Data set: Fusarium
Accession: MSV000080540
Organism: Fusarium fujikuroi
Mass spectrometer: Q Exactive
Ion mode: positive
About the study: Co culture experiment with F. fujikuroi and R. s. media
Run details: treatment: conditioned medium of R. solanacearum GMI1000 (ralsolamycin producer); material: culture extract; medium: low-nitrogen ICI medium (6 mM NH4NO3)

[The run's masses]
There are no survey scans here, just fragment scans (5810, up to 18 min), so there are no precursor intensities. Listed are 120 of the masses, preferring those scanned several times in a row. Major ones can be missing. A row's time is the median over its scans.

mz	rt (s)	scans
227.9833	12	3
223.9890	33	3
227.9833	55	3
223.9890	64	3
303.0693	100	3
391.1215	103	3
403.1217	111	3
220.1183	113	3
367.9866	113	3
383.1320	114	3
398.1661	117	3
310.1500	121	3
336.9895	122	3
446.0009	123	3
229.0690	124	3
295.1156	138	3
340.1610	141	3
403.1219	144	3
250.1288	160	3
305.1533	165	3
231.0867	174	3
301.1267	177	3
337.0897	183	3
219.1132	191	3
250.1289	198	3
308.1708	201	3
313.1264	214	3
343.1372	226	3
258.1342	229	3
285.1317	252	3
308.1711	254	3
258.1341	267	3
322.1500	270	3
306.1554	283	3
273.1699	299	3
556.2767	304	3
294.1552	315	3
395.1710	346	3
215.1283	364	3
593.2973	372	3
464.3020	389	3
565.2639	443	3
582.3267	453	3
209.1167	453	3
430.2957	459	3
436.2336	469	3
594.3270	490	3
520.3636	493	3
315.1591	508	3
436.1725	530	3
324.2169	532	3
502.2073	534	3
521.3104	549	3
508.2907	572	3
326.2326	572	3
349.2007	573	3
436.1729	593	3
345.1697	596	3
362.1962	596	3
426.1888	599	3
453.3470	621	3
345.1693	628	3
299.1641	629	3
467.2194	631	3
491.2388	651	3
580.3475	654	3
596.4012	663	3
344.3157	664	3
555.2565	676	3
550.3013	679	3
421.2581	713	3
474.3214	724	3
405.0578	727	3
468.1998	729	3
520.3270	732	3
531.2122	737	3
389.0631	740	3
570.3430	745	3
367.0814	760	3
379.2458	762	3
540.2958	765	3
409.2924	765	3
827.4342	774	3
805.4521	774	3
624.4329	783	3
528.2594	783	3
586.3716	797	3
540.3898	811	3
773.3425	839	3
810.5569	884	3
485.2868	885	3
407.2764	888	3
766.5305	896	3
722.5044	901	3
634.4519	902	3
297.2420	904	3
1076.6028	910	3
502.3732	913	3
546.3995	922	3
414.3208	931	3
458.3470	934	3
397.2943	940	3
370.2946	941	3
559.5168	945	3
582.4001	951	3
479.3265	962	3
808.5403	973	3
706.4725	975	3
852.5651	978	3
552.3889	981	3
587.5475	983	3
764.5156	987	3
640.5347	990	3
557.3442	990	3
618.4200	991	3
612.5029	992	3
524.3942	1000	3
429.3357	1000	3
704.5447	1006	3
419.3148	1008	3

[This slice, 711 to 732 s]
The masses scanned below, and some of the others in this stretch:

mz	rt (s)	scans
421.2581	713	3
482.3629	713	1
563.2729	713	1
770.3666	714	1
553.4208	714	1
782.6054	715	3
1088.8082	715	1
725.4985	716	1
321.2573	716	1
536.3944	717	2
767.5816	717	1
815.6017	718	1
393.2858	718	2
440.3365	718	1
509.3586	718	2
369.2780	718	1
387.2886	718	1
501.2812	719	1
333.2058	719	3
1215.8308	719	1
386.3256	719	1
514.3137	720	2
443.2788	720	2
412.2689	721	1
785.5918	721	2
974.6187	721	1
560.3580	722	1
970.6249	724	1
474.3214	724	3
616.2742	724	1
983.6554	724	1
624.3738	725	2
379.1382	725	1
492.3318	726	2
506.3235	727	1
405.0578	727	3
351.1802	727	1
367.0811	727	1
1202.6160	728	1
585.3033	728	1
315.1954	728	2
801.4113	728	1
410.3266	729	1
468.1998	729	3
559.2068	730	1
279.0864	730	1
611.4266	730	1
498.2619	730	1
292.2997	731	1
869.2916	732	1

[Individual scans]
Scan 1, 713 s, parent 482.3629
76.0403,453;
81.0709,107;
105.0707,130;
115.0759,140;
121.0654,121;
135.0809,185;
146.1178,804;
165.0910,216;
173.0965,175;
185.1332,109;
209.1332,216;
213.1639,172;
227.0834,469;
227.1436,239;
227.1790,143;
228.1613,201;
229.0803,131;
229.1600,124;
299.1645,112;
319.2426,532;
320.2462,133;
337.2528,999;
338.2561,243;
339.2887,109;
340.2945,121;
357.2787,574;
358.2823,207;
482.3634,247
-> Ion formula probably C31H48NO3+. This ion alone may not settle the call. Confidence 0.75.
Peak formulas, by exact mass: 76.0403: C2H6NO2+; 81.0709: C6H9+; 105.0707: C8H9+; 115.0759: C6H11O2+; 146.1178: C7H16NO2+; 165.0910: C10H13O2+; 173.0965: C12H13O+; 185.1332: C14H17+; 209.1332: C16H17+; 213.1639: C16H21+; 227.1436: C16H19O+; 227.1790: C17H23+; 228.1613: C12H22NO3+; 229.1600: C16H21O+; 299.1645: C19H23O3+; 319.2426: C24H31+; 337.2528: C24H33O+; 339.2887: C21H39O3+; 357.2787: C24H37O2+; 482.3634: C31H48NO3+ precursor

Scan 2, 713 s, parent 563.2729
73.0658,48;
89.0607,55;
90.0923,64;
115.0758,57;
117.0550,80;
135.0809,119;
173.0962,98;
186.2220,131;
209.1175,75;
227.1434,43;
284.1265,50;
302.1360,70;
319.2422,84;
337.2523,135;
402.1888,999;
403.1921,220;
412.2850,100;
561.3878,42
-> Ranked ion formulas (unconfirmed): C25H44N2O10P+ 0.08. Small ions: 117.0550 C5H9O3+, 115.0758 C6H11O2+, 90.0923 C4H12NO+, 89.0607 C4H9O2+.

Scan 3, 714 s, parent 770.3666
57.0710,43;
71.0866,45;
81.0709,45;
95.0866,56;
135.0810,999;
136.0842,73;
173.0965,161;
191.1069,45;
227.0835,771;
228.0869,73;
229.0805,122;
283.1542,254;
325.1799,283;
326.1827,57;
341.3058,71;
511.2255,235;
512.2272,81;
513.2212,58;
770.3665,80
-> Small ions: 95.0866 C7H11+.

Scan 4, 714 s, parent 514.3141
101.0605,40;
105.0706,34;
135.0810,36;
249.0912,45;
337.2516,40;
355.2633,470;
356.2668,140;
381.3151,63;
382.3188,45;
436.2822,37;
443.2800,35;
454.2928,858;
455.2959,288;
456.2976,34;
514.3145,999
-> Likely formula C28H45NO6 ([M+Na]+, ion C28H45NNaO6+). Confidence 0.96. Likely class: Steroids and steroid derivatives.
Peak formulas, by exact mass: 101.0605: C5H9O2+; 105.0706: C8H9+; 249.0912: C17H13O2+; 337.2516: C22H34NaO+; 436.2822: C26H39NNaO3+ (loss of C2H6O3); 454.2928: C26H41NNaO4+ (loss of C2H4O2); 514.3145: C28H45NNaO6+ precursor

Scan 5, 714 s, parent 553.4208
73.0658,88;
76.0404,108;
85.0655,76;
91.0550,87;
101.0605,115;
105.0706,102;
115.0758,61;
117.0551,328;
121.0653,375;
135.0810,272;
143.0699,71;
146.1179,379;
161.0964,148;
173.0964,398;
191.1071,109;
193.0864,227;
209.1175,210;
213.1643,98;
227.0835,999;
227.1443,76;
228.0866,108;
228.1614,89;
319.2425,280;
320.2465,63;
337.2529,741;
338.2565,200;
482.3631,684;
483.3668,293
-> Likely formula C31H53NO6 ([M+NH4]+, ion C31H57N2O6+). Confidence 0.99. Likely class: Steroids and steroid derivatives.
Peak formulas, by exact mass: 73.0658: C4H9O+; 76.0404: C2H6NO2+; 85.0655: C5H9O+; 91.0550: C7H7+; 101.0605: C5H9O2+; 105.0706: C8H9+; 115.0758: C6H11O2+; 117.0551: C5H9O3+; 143.0699: C7H11O3+; 146.1179: C7H16NO2+; 161.0964: C11H13O+; 173.0964: C12H13O+; 191.1071: C12H15O2+; 193.0864: C11H13O3+; 209.1175: C12H17O3+; 213.1643: C16H21+; 227.1443: C16H19O+; 482.3631: C31H48NO3+

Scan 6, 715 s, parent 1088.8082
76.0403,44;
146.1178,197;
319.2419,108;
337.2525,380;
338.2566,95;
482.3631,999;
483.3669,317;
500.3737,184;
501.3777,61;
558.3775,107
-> Likely formula C31H53NO6 ([2M+NH4]+, ion C62H110N3O12+). Confidence 0.93. Likely class: Steroids and steroid derivatives. This ion alone may not settle the call.
Peak formulas, by exact mass: 76.0403: C2H6NO2+; 146.1178: C7H16NO2+; 319.2419: C24H31+; 482.3631: C31H48NO3+

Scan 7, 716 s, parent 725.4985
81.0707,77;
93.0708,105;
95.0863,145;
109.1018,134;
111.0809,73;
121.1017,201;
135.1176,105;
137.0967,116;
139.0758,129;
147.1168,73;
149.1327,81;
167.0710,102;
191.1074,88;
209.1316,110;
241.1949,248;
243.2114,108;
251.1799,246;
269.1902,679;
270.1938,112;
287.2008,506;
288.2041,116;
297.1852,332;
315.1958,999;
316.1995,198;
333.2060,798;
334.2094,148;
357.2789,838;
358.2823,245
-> Ion formula probably C44H69O8+. Confidence 0.77.
Peak formulas, by exact mass: 81.0707: C6H9+; 93.0708: C7H9+; 95.0863: C7H11+; 109.1018: C8H13+; 111.0809: C7H11O+; 121.1017: C9H13+; 135.1176: C10H15+; 137.0967: C9H13O+; 139.0758: C8H11O2+; 147.1168: C11H15+; 149.1327: C11H17+; 167.0710: C9H11O3+; 191.1074: C12H15O2+; 241.1949: C18H25+; 243.2114: C18H27+; 251.1799: C19H23+; 269.1902: C19H25O+; 287.2008: C19H27O2+; 297.1852: C20H25O2+; 315.1958: C20H27O3+; 333.2060: C20H29O4+; 357.2789: C24H37O2+

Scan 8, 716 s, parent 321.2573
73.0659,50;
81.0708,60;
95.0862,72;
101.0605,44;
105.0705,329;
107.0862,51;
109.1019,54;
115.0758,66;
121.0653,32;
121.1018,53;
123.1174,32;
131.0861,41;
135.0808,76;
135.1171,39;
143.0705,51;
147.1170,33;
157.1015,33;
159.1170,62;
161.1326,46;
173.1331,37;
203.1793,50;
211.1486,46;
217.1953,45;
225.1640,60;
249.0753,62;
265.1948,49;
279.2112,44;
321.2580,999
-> Ion formula probably C24H33+. Possibly formed in the source. Confidence 0.74.
Peak formulas, by exact mass: 81.0708: C6H9+; 95.0862: C7H11+; 105.0705: C8H9+; 107.0862: C8H11+; 109.1019: C8H13+; 121.1018: C9H13+; 123.1174: C9H15+; 131.0861: C10H11+; 135.1171: C10H15+; 147.1170: C11H15+; 157.1015: C12H13+; 159.1170: C12H15+; 161.1326: C12H17+; 173.1331: C13H17+; 203.1793: C15H23+; 211.1486: C16H19+; 217.1953: C16H25+; 225.1640: C17H21+ (loss of C7H12); 265.1948: C20H25+ (loss of C4H8); 279.2112: C21H27+ (loss of C3H6); 321.2580: C24H33+ precursor

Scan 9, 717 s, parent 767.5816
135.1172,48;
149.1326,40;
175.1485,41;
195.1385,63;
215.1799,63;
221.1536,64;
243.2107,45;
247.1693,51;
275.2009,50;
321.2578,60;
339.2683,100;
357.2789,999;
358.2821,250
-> [M+H]+ of C48H78O7; a weak lead is CC(CCC(=O)OC1CCC2(C)C(CCC3C2CC(O)C2(C)C(C(C)CCC(=O)O)CCC32)C1)C1CCC2C3CCC4CC(O)CCC4(C)C3CC(O)C12C or something close to it. Confidence 0.51. Likely class: Steroids and steroid derivatives.
Peak formulas, by exact mass: 135.1172: C10H15+; 149.1326: C11H17+; 175.1485: C13H19+; 195.1385: C12H19O2+; 215.1799: C16H23+; 221.1536: C14H21O2+; 243.2107: C18H27+; 247.1693: C16H23O2+; 275.2009: C18H27O2+; 321.2578: C24H33+; 339.2683: C24H35O+; 357.2789: C24H37O2+

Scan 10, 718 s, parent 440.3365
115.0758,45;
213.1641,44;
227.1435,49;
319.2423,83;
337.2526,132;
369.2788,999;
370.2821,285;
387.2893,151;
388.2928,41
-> [M+NH4]+ of C25H42O5. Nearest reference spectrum Cholic Acid, Methyl Ester, COC(=O)CCC(C)C1CCC2C3C(O)CC4CC(O)CCC4(C)C3CC(O)C12C; the fit is partial, so an isomer is as likely. Belongs to Lipids and lipid-like molecules / Steroids and steroid derivatives.
Peak formulas, by exact mass: 115.0758: C6H11O2+; 213.1641: C16H21+; 337.2526: C24H33O+; 369.2788: C25H37O2+; 387.2893: C25H39O3+ (loss of 2 H2O + NH3)

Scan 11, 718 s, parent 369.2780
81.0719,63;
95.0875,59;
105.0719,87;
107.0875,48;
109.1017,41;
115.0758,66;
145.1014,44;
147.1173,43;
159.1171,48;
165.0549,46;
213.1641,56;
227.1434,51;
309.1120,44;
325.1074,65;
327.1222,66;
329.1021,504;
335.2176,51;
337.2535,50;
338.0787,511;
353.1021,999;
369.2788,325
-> The ion is C25H37O2+. A better scan would help confirm this. Much of the strong signal is not assigned to this ion.

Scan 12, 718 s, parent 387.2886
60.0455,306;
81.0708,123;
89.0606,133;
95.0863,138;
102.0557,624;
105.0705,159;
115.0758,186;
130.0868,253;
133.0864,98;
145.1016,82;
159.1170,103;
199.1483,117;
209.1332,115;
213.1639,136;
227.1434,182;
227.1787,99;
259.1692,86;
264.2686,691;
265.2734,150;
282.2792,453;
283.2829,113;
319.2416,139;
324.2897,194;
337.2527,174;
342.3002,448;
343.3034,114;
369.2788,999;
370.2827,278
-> Elutes with scan 10, and together they fit one molecule, C25H42O5, as [M+NH4]+ there and [M+H-2H2O]+ here. Likely Cholic Acid, Methyl Ester, COC(=O)CCC(C)C1CCC2C3C(O)CC4CC(O)CCC4(C)C3CC(O)C12C or a close isomer (C25H42O5, [M+H-2H2O]+). Much of the strong signal is not assigned to this ion.

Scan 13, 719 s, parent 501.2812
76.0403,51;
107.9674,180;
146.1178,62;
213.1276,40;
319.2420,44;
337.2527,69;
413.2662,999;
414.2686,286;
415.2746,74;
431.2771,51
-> Ion formula probably C27H42NaO7+. Confidence 0.64.
Peak formulas, by exact mass: 213.1276: C15H17O+; 413.2662: C24H38NaO4+ (loss of C3H4O3); 431.2771: C24H40NaO5+ (loss of C3H2O2)
Chance of each structure for C27H42O7 [M+Na]+: CC(=O)C(=O)OC1CCC2(C)C(C1)CC(O)C1C2CC(O)C2(C)C(C(C)CCC(=O)O)CCC12, p=18%; something else, p=82%

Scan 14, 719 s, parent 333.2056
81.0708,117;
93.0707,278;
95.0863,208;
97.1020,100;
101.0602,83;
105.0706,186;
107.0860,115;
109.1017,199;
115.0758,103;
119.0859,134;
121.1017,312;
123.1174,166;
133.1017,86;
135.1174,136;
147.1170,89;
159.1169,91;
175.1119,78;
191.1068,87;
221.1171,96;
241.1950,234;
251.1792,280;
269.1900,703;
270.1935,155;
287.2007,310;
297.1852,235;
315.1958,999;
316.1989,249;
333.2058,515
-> The ion is C20H29O4+. Confidence 1.00.
Peak formulas, by exact mass: 81.0708: C6H9+; 93.0707: C7H9+; 95.0863: C7H11+; 97.1020: C7H13+; 101.0602: C5H9O2+; 105.0706: C8H9+; 107.0860: C8H11+; 109.1017: C8H13+; 115.0758: C6H11O2+; 119.0859: C9H11+; 121.1017: C9H13+; 123.1174: C9H15+; 133.1017: C10H13+; 135.1174: C10H15+; 147.1170: C11H15+; 159.1169: C12H15+; 175.1119: C12H15O+; 191.1068: C12H15O2+; 221.1171: C13H17O3+; 241.1950: C18H25+ (loss of C2H4O4); 251.1792: C19H23+; 269.1900: C19H25O+ (loss of CH2O2 + H2O); 287.2007: C19H27O2+ (loss of CH2O2); 297.1852: C20H25O2+ (loss of 2 H2O); 315.1958: C20H27O3+ (loss of H2O); 333.2058: C20H29O4+ precursor

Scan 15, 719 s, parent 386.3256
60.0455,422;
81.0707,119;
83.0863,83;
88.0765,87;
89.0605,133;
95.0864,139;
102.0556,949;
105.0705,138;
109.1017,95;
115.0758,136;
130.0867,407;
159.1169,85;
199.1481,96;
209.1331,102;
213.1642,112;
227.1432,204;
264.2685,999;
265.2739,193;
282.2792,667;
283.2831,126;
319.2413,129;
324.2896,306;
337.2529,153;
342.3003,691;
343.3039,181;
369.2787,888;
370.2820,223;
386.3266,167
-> The ion is C22H44NO4+. Confidence 1.00.
Peak formulas, by exact mass: 60.0455: C2H6NO+; 81.0707: C6H9+; 83.0863: C6H11+; 88.0765: C4H10NO+; 95.0864: C7H11+; 102.0556: C4H8NO2+; 105.0705: C8H9+; 109.1017: C8H13+; 115.0758: C6H11O2+; 130.0867: C6H12NO2+; 159.1169: C12H15+; 199.1481: C15H19+; 264.2685: C18H34N+; 282.2792: C18H36NO+; 324.2896: C20H38NO2+ (loss of C2H6O2); 342.3003: C20H40NO3+ (loss of C2H4O); 386.3266: C22H44NO4+ precursor

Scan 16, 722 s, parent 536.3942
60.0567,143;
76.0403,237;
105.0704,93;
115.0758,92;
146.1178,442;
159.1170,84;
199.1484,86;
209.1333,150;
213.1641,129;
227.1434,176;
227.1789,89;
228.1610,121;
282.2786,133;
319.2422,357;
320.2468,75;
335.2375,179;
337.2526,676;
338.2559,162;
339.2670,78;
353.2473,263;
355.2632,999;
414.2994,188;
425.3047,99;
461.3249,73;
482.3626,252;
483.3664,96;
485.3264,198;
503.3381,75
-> Appears at about the same time as scan 5, and together they fit one molecule, C31H53NO6, as [M+NH4]+ there and [M+H]+ here. That would make the ion C31H54NO6+.

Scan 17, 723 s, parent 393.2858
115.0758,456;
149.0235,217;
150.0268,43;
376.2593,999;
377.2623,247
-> Ion formula probably C21H37N4O3+. Confidence 0.64.
Peak formulas, by exact mass: 115.0758: C6H11O2+; 149.0235: C8H5O3+; 376.2593: C21H34N3O3+ (loss of NH3)
Chance of each structure for C21H33N3O3 [M+NH4]+: CC(C)(C)C(=O)Nc1cc(NC(=O)C(C)(C)C)cc(NC(=O)C(C)(C)C)c1, p=25%; something else, p=75%

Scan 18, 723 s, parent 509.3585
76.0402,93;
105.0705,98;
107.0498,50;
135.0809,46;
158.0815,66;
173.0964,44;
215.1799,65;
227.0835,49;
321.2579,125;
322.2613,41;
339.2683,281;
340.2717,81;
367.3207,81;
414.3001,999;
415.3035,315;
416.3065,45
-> Appears at about the same time as scan 4, and together they fit one molecule, C28H45NO6, as [M+Na]+ there and [M+NH4]+ here. That would make the ion C28H49N2O6+.
Peak formulas, by exact mass: 76.0402: C2H6NO2+; 105.0705: C8H9+; 107.0498: C7H7O+; 158.0815: C7H12NO3+; 173.0964: C12H13O+; 215.1799: C16H23+; 227.0835: C13H11N2O2+; 367.3207: C23H43O3+; 414.3001: C26H40NO3+
Chance of each structure for C28H45NO6 [M+NH4]+: CC(=O)OC1CCC2(C)C(C1)CC(O)C1C2CCC2(C)C(C(C)CCC(=O)NCC(=O)O)CCC12 (in silico), p=10%; CC(=O)OC1CC2CC(O)CCC2(C)C2CCC3(C)C(C(C)CCC(=O)NCC(=O)O)CCC3C12 (in silico), p=3%; something else, p=87%

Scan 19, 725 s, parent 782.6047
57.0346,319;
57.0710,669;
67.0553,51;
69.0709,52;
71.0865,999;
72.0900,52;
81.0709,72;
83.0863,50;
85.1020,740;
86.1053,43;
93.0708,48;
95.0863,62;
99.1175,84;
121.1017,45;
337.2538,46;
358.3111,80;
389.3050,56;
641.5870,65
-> Ion formula probably C45H85NO7P+. Confidence 0.78. Likely class: Glycerophospholipids.
Peak formulas, by exact mass: 57.0346: C3H5O+; 57.0710: C4H9+; 67.0553: C5H7+; 69.0709: C5H9+; 71.0865: C5H11+; 81.0709: C6H9+; 83.0863: C6H11+; 85.1020: C6H13+; 93.0708: C7H9+; 95.0863: C7H11+; 99.1175: C7H15+; 121.1017: C9H13+; 337.2538: C24H33O+; 358.3111: C24H40NO+; 389.3050: C25H41O3+; 641.5870: C43H77O3+

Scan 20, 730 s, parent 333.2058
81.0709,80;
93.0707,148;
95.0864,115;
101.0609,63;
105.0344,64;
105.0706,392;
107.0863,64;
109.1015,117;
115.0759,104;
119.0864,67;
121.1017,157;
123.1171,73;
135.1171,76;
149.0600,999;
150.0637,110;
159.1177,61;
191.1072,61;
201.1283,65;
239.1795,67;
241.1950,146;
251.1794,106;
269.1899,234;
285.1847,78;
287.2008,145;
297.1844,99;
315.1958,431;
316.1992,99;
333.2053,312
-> The ion is C20H29O4+. Confidence 1.00.
Peak formulas, by exact mass: 81.0709: C6H9+; 93.0707: C7H9+; 95.0864: C7H11+; 101.0609: C5H9O2+; 105.0344: C7H5O+; 105.0706: C8H9+; 107.0863: C8H11+; 109.1015: C8H13+; 115.0759: C6H11O2+; 119.0864: C9H11+; 121.1017: C9H13+; 123.1171: C9H15+; 135.1171: C10H15+; 149.0600: C9H9O2+; 159.1177: C12H15+; 191.1072: C12H15O2+; 201.1283: C14H17O+; 239.1795: C18H23+ (loss of C2H6O4); 241.1950: C18H25+ (loss of C2H4O4); 251.1794: C19H23+; 269.1899: C19H25O+ (loss of CH2O2 + H2O); 285.1847: C19H25O2+ (loss of CH4O2); 287.2008: C19H27O2+ (loss of CH2O2); 297.1844: C20H25O2+ (loss of 2 H2O); 315.1958: C20H27O3+ (loss of H2O); 333.2053: C20H29O4+ precursor

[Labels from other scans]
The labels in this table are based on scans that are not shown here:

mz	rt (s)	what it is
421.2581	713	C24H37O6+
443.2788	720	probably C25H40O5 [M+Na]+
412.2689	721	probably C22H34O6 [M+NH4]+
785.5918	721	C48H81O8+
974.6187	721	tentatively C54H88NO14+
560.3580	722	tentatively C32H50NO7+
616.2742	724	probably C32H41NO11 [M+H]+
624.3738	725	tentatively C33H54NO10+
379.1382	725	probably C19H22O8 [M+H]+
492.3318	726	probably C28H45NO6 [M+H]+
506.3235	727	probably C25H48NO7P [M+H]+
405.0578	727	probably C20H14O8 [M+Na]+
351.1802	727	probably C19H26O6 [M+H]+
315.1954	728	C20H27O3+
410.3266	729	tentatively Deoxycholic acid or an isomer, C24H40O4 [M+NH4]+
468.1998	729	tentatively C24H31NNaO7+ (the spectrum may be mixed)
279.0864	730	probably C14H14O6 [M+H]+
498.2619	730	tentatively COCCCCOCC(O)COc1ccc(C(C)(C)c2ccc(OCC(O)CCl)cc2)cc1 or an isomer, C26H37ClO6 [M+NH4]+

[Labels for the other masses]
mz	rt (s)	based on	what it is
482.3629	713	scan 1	tentatively C31H48NO3+
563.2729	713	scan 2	no label
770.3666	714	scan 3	no label
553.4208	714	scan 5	probably C31H53NO6 [M+NH4]+
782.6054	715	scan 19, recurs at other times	tentatively C45H85NO7P+ (perhaps background, or a peak's tail)
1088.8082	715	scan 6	probably C31H53NO6 [2M+NH4]+
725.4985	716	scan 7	tentatively C44H69O8+
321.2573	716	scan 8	tentatively C24H33+
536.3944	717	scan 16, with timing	probably [M+H]+ of the molecule that gives 553.4208 (C31H53NO6)
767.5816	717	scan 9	tentatively CC(CCC(=O)OC1CCC2(C)C(CCC3C2CC(O)C2(C)C(C(C)CCC(=O)O)CCC32)C1)C1CCC2C3CCC4CC(O)CCC4(C)C3CC(O)C12C or an isomer, C48H78O7 [M+H]+
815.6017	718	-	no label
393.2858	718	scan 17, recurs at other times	tentatively C21H37N4O3+ (perhaps background, or a peak's tail)
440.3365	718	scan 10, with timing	probably [M+NH4]+ of the molecule that gives 387.2886 (likely Cholic Acid, Methyl Ester or an isomer)
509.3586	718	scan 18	probably C28H45NO6 [M+NH4]+
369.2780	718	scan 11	probably C25H37O2+ (the spectrum may be mixed)
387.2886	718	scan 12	likely Cholic Acid, Methyl Ester or an isomer, C25H42O5 [M+H-2H2O]+ (the spectrum may be mixed)
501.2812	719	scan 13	tentatively C27H42NaO7+
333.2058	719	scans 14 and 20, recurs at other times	C20H29O4+ (perhaps background, or a peak's tail)
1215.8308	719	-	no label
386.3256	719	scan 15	C22H44NO4+
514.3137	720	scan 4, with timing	probably [M+Na]+ of the molecule that gives 509.3586 (C28H45NO6)
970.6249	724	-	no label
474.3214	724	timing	probably [M+H-H2O]+ of the molecule that gives 492.3318 (C28H45NO6)
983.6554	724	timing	probably [2M+H]+ of the molecule that gives 492.3318 (C28H45NO6)
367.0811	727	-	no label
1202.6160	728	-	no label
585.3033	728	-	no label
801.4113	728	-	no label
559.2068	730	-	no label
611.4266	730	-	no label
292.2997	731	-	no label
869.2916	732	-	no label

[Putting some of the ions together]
- At 714 s, 2 masses probably come from one molecule, C31H53NO6: 553.4208 [M+NH4]+ and 536.3944 [M+H]+.
- At 718 s, 2 masses probably come from one molecule, C28H45NO6: 509.3586 [M+NH4]+ and 514.3137 [M+Na]+.
- At 718 s, 2 masses probably come from one molecule, likely Cholic Acid, Methyl Ester or an isomer (C25H42O5): 387.2886 [M+H-2H2O]+ and 440.3365 [M+NH4]+.
- At 726 s, 3 masses probably come from one molecule, C28H45NO6: 492.3318 [M+H]+, 474.3214 [M+H-H2O]+ and 983.6554 [2M+H]+.